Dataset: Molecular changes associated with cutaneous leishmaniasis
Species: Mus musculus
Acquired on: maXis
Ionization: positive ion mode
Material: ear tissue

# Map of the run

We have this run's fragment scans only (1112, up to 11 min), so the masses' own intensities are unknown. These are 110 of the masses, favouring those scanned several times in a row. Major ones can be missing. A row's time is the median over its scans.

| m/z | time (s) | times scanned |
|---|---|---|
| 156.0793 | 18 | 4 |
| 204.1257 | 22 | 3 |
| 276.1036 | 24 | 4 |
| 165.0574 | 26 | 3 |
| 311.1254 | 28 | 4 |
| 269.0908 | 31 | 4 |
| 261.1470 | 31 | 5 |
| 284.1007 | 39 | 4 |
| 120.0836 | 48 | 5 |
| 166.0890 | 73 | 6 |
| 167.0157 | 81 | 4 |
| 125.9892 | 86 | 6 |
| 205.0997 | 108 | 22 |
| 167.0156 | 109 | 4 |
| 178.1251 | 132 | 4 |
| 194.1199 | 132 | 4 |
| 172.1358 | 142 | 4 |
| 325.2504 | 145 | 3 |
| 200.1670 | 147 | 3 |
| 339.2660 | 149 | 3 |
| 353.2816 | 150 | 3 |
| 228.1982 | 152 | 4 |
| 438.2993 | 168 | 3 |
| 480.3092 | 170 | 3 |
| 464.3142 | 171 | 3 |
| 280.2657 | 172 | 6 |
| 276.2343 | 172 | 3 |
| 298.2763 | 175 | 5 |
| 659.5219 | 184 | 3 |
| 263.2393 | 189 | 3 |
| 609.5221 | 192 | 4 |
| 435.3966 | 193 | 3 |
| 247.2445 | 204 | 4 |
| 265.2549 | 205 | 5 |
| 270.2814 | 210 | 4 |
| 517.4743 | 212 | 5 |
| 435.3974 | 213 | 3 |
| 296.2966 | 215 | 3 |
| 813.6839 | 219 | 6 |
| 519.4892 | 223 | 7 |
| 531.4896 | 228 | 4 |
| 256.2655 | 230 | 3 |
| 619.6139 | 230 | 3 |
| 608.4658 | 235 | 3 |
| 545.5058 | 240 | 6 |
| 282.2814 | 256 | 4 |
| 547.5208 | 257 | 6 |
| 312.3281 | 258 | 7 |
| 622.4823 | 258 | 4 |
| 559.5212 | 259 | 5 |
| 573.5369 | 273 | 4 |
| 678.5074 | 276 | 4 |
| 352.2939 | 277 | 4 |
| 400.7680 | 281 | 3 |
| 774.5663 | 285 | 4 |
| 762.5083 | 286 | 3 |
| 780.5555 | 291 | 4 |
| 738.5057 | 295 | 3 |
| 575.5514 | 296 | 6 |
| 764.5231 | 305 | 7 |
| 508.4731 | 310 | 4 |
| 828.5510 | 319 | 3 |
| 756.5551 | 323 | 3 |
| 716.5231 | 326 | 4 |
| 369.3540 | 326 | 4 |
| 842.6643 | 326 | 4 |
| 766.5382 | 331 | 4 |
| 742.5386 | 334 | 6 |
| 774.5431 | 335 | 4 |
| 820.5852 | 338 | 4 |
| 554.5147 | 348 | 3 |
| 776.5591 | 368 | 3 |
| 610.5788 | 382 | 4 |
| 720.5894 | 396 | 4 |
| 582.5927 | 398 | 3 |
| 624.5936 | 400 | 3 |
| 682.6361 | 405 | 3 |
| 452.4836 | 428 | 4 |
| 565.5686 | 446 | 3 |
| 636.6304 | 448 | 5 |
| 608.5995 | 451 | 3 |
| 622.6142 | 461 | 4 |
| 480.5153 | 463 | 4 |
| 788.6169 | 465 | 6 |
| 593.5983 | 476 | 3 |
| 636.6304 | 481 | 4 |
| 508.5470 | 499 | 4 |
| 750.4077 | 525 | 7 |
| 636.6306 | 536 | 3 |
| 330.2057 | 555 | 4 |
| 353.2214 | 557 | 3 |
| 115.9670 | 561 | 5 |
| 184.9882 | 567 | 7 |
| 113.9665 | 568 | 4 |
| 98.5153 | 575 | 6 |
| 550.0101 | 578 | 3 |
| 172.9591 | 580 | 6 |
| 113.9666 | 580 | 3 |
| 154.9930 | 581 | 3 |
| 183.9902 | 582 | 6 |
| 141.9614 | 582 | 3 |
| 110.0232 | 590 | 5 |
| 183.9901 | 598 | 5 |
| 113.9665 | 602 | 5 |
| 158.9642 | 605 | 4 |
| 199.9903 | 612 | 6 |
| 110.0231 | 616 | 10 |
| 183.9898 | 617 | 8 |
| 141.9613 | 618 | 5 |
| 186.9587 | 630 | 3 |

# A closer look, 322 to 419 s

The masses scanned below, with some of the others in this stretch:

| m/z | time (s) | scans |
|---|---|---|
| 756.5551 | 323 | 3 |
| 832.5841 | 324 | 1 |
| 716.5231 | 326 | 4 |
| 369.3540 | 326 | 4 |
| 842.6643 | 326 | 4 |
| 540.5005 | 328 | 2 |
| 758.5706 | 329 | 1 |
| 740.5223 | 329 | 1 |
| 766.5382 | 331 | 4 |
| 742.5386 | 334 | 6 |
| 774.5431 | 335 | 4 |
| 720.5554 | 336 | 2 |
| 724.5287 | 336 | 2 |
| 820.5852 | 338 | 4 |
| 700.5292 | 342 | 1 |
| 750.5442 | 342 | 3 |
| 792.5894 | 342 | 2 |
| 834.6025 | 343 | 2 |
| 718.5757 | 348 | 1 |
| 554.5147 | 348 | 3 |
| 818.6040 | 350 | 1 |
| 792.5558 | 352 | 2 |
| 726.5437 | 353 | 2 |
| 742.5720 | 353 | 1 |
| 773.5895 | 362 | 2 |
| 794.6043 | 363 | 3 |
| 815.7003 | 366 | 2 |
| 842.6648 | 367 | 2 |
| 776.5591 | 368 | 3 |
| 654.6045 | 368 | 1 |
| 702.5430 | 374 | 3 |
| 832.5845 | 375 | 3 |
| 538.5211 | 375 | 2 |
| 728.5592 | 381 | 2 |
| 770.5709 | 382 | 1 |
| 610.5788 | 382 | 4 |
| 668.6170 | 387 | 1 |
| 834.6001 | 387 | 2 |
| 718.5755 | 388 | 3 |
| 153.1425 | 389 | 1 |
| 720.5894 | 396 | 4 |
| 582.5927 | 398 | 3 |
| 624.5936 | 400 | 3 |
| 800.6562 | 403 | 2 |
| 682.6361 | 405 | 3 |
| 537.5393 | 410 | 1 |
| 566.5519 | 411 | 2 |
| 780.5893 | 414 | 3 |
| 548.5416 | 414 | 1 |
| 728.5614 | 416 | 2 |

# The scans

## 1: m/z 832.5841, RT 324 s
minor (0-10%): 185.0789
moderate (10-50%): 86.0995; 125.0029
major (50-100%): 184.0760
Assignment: PC 40:7, C48H82NO8P, [M+H]+; phosphatidylcholine by its class-specific fragments.
Peak assignments:
m/z 184.0760 C12H10NO+

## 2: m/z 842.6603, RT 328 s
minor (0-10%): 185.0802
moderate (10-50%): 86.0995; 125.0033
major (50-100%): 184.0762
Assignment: Likely formula C48H92NO8P ([M+H]+, ion C48H93NO8P+). Class: Glycerophospholipids.
Peak assignments:
m/z 184.0762 C12H10NO+

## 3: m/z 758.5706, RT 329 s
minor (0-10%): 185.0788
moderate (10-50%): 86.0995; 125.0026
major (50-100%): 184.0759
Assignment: Level 3: PC 34:2 | C42H80NO8P | [M+H]+.
Peak assignments:
m/z 184.0759 C12H10NO+

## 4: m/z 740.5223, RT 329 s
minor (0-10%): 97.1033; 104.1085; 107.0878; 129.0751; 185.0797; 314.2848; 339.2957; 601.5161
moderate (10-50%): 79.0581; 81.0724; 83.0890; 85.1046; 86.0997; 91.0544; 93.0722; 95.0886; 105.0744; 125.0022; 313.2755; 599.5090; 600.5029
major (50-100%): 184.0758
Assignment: The ion is C41H75NO8P+. Class: Glycerophospholipids.
Peak assignments:
m/z 91.0544 C7H7+
m/z 104.1085 C5H14NO+
m/z 184.0758 C12H10NO+
m/z 313.2755 C19H37O3+
m/z 314.2848 C22H36N+
m/z 599.5090 C39H67O4+
m/z 600.5029 C38H66NO4+

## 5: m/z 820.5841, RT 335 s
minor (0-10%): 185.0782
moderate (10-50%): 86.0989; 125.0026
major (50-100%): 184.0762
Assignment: Likely formula C47H82NO8P ([M+H]+, ion C47H83NO8P+). Class: Glycerophospholipids.
Peak assignments:
m/z 184.0762 C12H10NO+

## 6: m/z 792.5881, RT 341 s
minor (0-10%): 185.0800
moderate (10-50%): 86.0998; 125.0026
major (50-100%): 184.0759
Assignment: Level 3: PC O-38:6 | C46H82NO7P | [M+H]+.
Peak assignments:
m/z 184.0759 C12H10NO+

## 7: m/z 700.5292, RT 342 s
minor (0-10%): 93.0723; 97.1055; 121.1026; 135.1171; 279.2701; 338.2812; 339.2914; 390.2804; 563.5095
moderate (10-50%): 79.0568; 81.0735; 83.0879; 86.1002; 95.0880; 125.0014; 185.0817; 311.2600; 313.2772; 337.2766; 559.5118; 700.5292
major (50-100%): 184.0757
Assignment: Tentative composition C39H75NO7P+. Class: Glycerophospholipids.
Peak assignments:
m/z 121.1026 C9H13+
m/z 125.0014 C2H6O4P+
m/z 135.1171 C10H15+
m/z 184.0757 C12H10NO+
m/z 279.2701 C19H35O+
m/z 311.2600 C19H35O3+
m/z 339.2914 C21H39O3+
m/z 390.2804 C20H41NO4P+
m/z 559.5118 C37H67O3+
m/z 563.5095 C36H67O4+
m/z 700.5292 precursor

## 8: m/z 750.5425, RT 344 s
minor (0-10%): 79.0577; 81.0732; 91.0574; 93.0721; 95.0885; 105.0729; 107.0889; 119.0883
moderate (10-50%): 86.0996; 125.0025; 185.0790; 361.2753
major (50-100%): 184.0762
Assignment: [M+H]+ of C40H80NO7PS; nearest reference CCCCCCCCCCCCCCCC(=O)OCC(COP(=O)([O-])OCC[N+](C)(C)C)SC(=O)CCCCCCCCCCCCCCC, or a close isomer. The spectrum does not place double bonds or branches.
Peak assignments:
m/z 184.0762 C12H10NO+

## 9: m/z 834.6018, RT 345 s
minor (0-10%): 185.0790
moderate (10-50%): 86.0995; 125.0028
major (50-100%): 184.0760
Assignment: [M+H]+ of PC 40:6, C48H84NO8P.
Peak assignments:
m/z 184.0760 C12H10NO+

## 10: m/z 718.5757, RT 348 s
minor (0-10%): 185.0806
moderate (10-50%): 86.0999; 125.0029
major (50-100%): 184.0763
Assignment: Likely formula C40H80NO7P ([M+H]+, ion C40H81NO7P+). Class: Glycerophospholipids.
Peak assignments:
m/z 184.0763 C12H10NO+

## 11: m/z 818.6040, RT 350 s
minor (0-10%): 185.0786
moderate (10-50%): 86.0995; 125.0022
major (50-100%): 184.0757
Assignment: Level 3: PC O-40:7 | C48H84NO7P | [M+H]+.
Peak assignments:
m/z 184.0757 C12H10NO+

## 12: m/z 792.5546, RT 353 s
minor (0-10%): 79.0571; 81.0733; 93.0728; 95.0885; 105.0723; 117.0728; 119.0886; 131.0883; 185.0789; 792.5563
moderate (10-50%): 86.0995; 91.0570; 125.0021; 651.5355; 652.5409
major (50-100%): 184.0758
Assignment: Tentative composition C45H79NO8P+. This ion alone may not settle the call.
Peak assignments:
m/z 184.0758 C12H10NO+
m/z 651.5355 C43H71O4+
m/z 652.5409 C39H75NO4P+
m/z 792.5563 precursor

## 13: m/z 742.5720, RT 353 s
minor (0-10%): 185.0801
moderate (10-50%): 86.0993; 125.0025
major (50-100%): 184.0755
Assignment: [M+H]+ of PC O-34:3, C42H80NO7P (rule-based lipid annotation).
Peak assignments:
m/z 184.0755 C12H10NO+

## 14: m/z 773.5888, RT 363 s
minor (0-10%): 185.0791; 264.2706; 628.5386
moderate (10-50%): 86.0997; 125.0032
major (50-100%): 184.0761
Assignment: Tentative composition C42H82N2O8P+. This ion alone may not settle the call.
Peak assignments:
m/z 184.0761 C12H10NO+
m/z 264.2706 C18H34N+

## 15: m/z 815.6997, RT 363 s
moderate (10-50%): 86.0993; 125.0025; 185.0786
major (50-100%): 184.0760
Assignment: [M+H]+ of SM 42:1;O2, C47H95N2O6P.
Peak assignments:
m/z 184.0760 C12H10NO+

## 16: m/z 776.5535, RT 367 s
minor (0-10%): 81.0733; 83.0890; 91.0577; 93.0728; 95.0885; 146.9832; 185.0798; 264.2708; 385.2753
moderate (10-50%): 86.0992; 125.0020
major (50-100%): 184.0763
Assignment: Tentative composition C45H79NO7P+. This scan alone may not settle the call.
Peak assignments:
m/z 146.9832 C4H4O4P+
m/z 184.0763 C12H10NO+
m/z 264.2708 C18H34N+

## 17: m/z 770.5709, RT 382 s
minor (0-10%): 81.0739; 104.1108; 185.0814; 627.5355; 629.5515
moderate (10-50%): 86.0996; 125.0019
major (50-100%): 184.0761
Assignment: The ion is C43H81NO8P+. Class: Glycerophospholipids.
Peak assignments:
m/z 184.0761 C12H10NO+
m/z 627.5355 C41H71O4+
m/z 629.5515 C41H73O4+

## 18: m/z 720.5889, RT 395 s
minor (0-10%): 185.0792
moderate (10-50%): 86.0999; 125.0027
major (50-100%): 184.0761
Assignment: The ion is C40H83NO7P+. Class: Glycerophospholipids.
Peak assignments:
m/z 184.0761 C12H10NO+

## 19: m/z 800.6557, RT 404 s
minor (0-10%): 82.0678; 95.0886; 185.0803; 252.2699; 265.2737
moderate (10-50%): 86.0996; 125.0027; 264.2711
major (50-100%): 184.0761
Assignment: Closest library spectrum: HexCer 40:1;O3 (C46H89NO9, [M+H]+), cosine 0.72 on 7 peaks; too weak to name it.

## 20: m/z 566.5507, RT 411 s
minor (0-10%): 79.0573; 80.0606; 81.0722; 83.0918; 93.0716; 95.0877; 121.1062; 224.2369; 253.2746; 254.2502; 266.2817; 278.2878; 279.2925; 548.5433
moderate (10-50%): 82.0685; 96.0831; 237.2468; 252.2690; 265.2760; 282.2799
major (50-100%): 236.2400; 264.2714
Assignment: Level 3: Cer 36:1;O2 | C36H71NO3 | [M+H]+.
Peak assignments:
m/z 224.2369 C15H30N+
m/z 252.2690 C17H34N+
m/z 254.2502 C16H32NO+
m/z 264.2714 C18H34N+
m/z 282.2799 C18H36NO+
m/z 548.5433 C36H70NO2+

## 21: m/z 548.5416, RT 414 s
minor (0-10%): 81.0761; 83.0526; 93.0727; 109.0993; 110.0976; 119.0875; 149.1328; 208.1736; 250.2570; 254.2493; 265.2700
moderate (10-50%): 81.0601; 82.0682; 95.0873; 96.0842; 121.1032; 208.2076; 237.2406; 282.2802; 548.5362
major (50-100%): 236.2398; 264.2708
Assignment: Elutes with scan 20, and the two masses fit one molecule, C36H71NO3, as [M+H]+ there and [M+H-H2O]+ here. That would make the ion C36H70NO2+.
Peak assignments:
m/z 149.1328 C11H17+
m/z 208.2076 C14H26N+
m/z 236.2398 C16H30N+
m/z 254.2493 C16H32NO+
m/z 264.2708 C18H34N+
m/z 282.2802 C18H36NO+
m/z 548.5362 precursor

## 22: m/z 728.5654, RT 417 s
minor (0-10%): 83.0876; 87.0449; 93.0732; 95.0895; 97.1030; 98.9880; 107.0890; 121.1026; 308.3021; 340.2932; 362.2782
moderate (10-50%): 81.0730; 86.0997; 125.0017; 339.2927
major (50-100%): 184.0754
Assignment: Tentative composition C41H79NO7P+.
Peak assignments:
m/z 87.0449 C4H7O2+
m/z 121.1026 C9H13+

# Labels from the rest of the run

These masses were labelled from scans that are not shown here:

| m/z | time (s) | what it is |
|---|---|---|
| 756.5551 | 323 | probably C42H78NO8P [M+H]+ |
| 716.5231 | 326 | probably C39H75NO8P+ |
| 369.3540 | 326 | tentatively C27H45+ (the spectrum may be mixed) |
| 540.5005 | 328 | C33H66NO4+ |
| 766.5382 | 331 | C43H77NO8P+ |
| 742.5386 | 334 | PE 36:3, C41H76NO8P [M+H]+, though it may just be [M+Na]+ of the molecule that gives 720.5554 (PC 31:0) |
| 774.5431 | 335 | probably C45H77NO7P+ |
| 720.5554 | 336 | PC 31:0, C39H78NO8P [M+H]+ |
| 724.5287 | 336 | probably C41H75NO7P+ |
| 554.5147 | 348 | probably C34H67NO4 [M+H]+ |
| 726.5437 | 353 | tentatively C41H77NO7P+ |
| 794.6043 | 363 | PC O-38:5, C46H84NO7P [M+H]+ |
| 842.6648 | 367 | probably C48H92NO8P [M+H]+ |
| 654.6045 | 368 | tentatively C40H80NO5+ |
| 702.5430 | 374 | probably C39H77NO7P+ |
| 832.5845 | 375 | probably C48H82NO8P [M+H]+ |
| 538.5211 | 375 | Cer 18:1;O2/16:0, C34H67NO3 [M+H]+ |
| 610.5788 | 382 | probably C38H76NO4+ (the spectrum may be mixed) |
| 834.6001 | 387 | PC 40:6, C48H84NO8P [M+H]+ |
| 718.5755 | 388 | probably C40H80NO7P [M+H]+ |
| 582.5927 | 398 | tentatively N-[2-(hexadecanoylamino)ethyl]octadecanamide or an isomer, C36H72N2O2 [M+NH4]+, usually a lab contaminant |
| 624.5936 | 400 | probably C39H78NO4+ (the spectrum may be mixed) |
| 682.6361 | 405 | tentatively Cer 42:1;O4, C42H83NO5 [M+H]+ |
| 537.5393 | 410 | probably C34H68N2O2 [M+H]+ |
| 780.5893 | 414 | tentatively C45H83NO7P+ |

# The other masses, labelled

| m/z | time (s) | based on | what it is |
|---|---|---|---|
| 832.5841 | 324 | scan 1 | PC 40:7, C48H82NO8P [M+H]+ |
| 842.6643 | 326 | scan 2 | probably C48H92NO8P [M+H]+ |
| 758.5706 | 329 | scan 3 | PC 34:2, C42H80NO8P [M+H]+ |
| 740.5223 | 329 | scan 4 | C41H75NO8P+ |
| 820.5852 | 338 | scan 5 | probably C47H82NO8P [M+H]+ |
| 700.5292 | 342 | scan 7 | tentatively C39H75NO7P+ |
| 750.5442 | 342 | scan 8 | tentatively CCCCCCCCCCCCCCCC(=O)OCC(COP(=O)([O-])OCC[N+](C)(C)C)SC(=O)CCCCCCCCCCCCCCC or an isomer, C40H80NO7PS [M+H]+ |
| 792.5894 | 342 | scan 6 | PC O-38:6, C46H82NO7P [M+H]+ |
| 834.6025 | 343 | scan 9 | PC 40:6, C48H84NO8P [M+H]+ |
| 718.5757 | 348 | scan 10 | probably C40H80NO7P [M+H]+ |
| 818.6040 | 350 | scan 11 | PC O-40:7, C48H84NO7P [M+H]+ |
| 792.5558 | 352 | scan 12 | tentatively C45H79NO8P+ |
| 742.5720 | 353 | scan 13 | PC O-34:3, C42H80NO7P [M+H]+ |
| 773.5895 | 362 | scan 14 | tentatively C42H82N2O8P+ |
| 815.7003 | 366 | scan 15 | SM 42:1;O2, C47H95N2O6P [M+H]+ |
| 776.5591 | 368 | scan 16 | tentatively C45H79NO7P+ |
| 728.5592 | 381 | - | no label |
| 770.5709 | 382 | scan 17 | C43H81NO8P+ |
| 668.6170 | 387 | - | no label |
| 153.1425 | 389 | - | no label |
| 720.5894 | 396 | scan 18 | C40H83NO7P+ |
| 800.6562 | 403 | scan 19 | no label |
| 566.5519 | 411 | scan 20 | Cer 36:1;O2, C36H71NO3 [M+H]+ |
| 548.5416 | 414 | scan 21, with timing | probably [M+H-H2O]+ of the molecule that gives 566.5519 (Cer 36:1;O2) |
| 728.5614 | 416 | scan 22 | tentatively C41H79NO7P+ |

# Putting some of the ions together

- At 411 s, 2 masses probably come from one molecule, Cer 36:1;O2 (C36H71NO3): 566.5519 [M+H]+ and 548.5416 [M+H-H2O]+.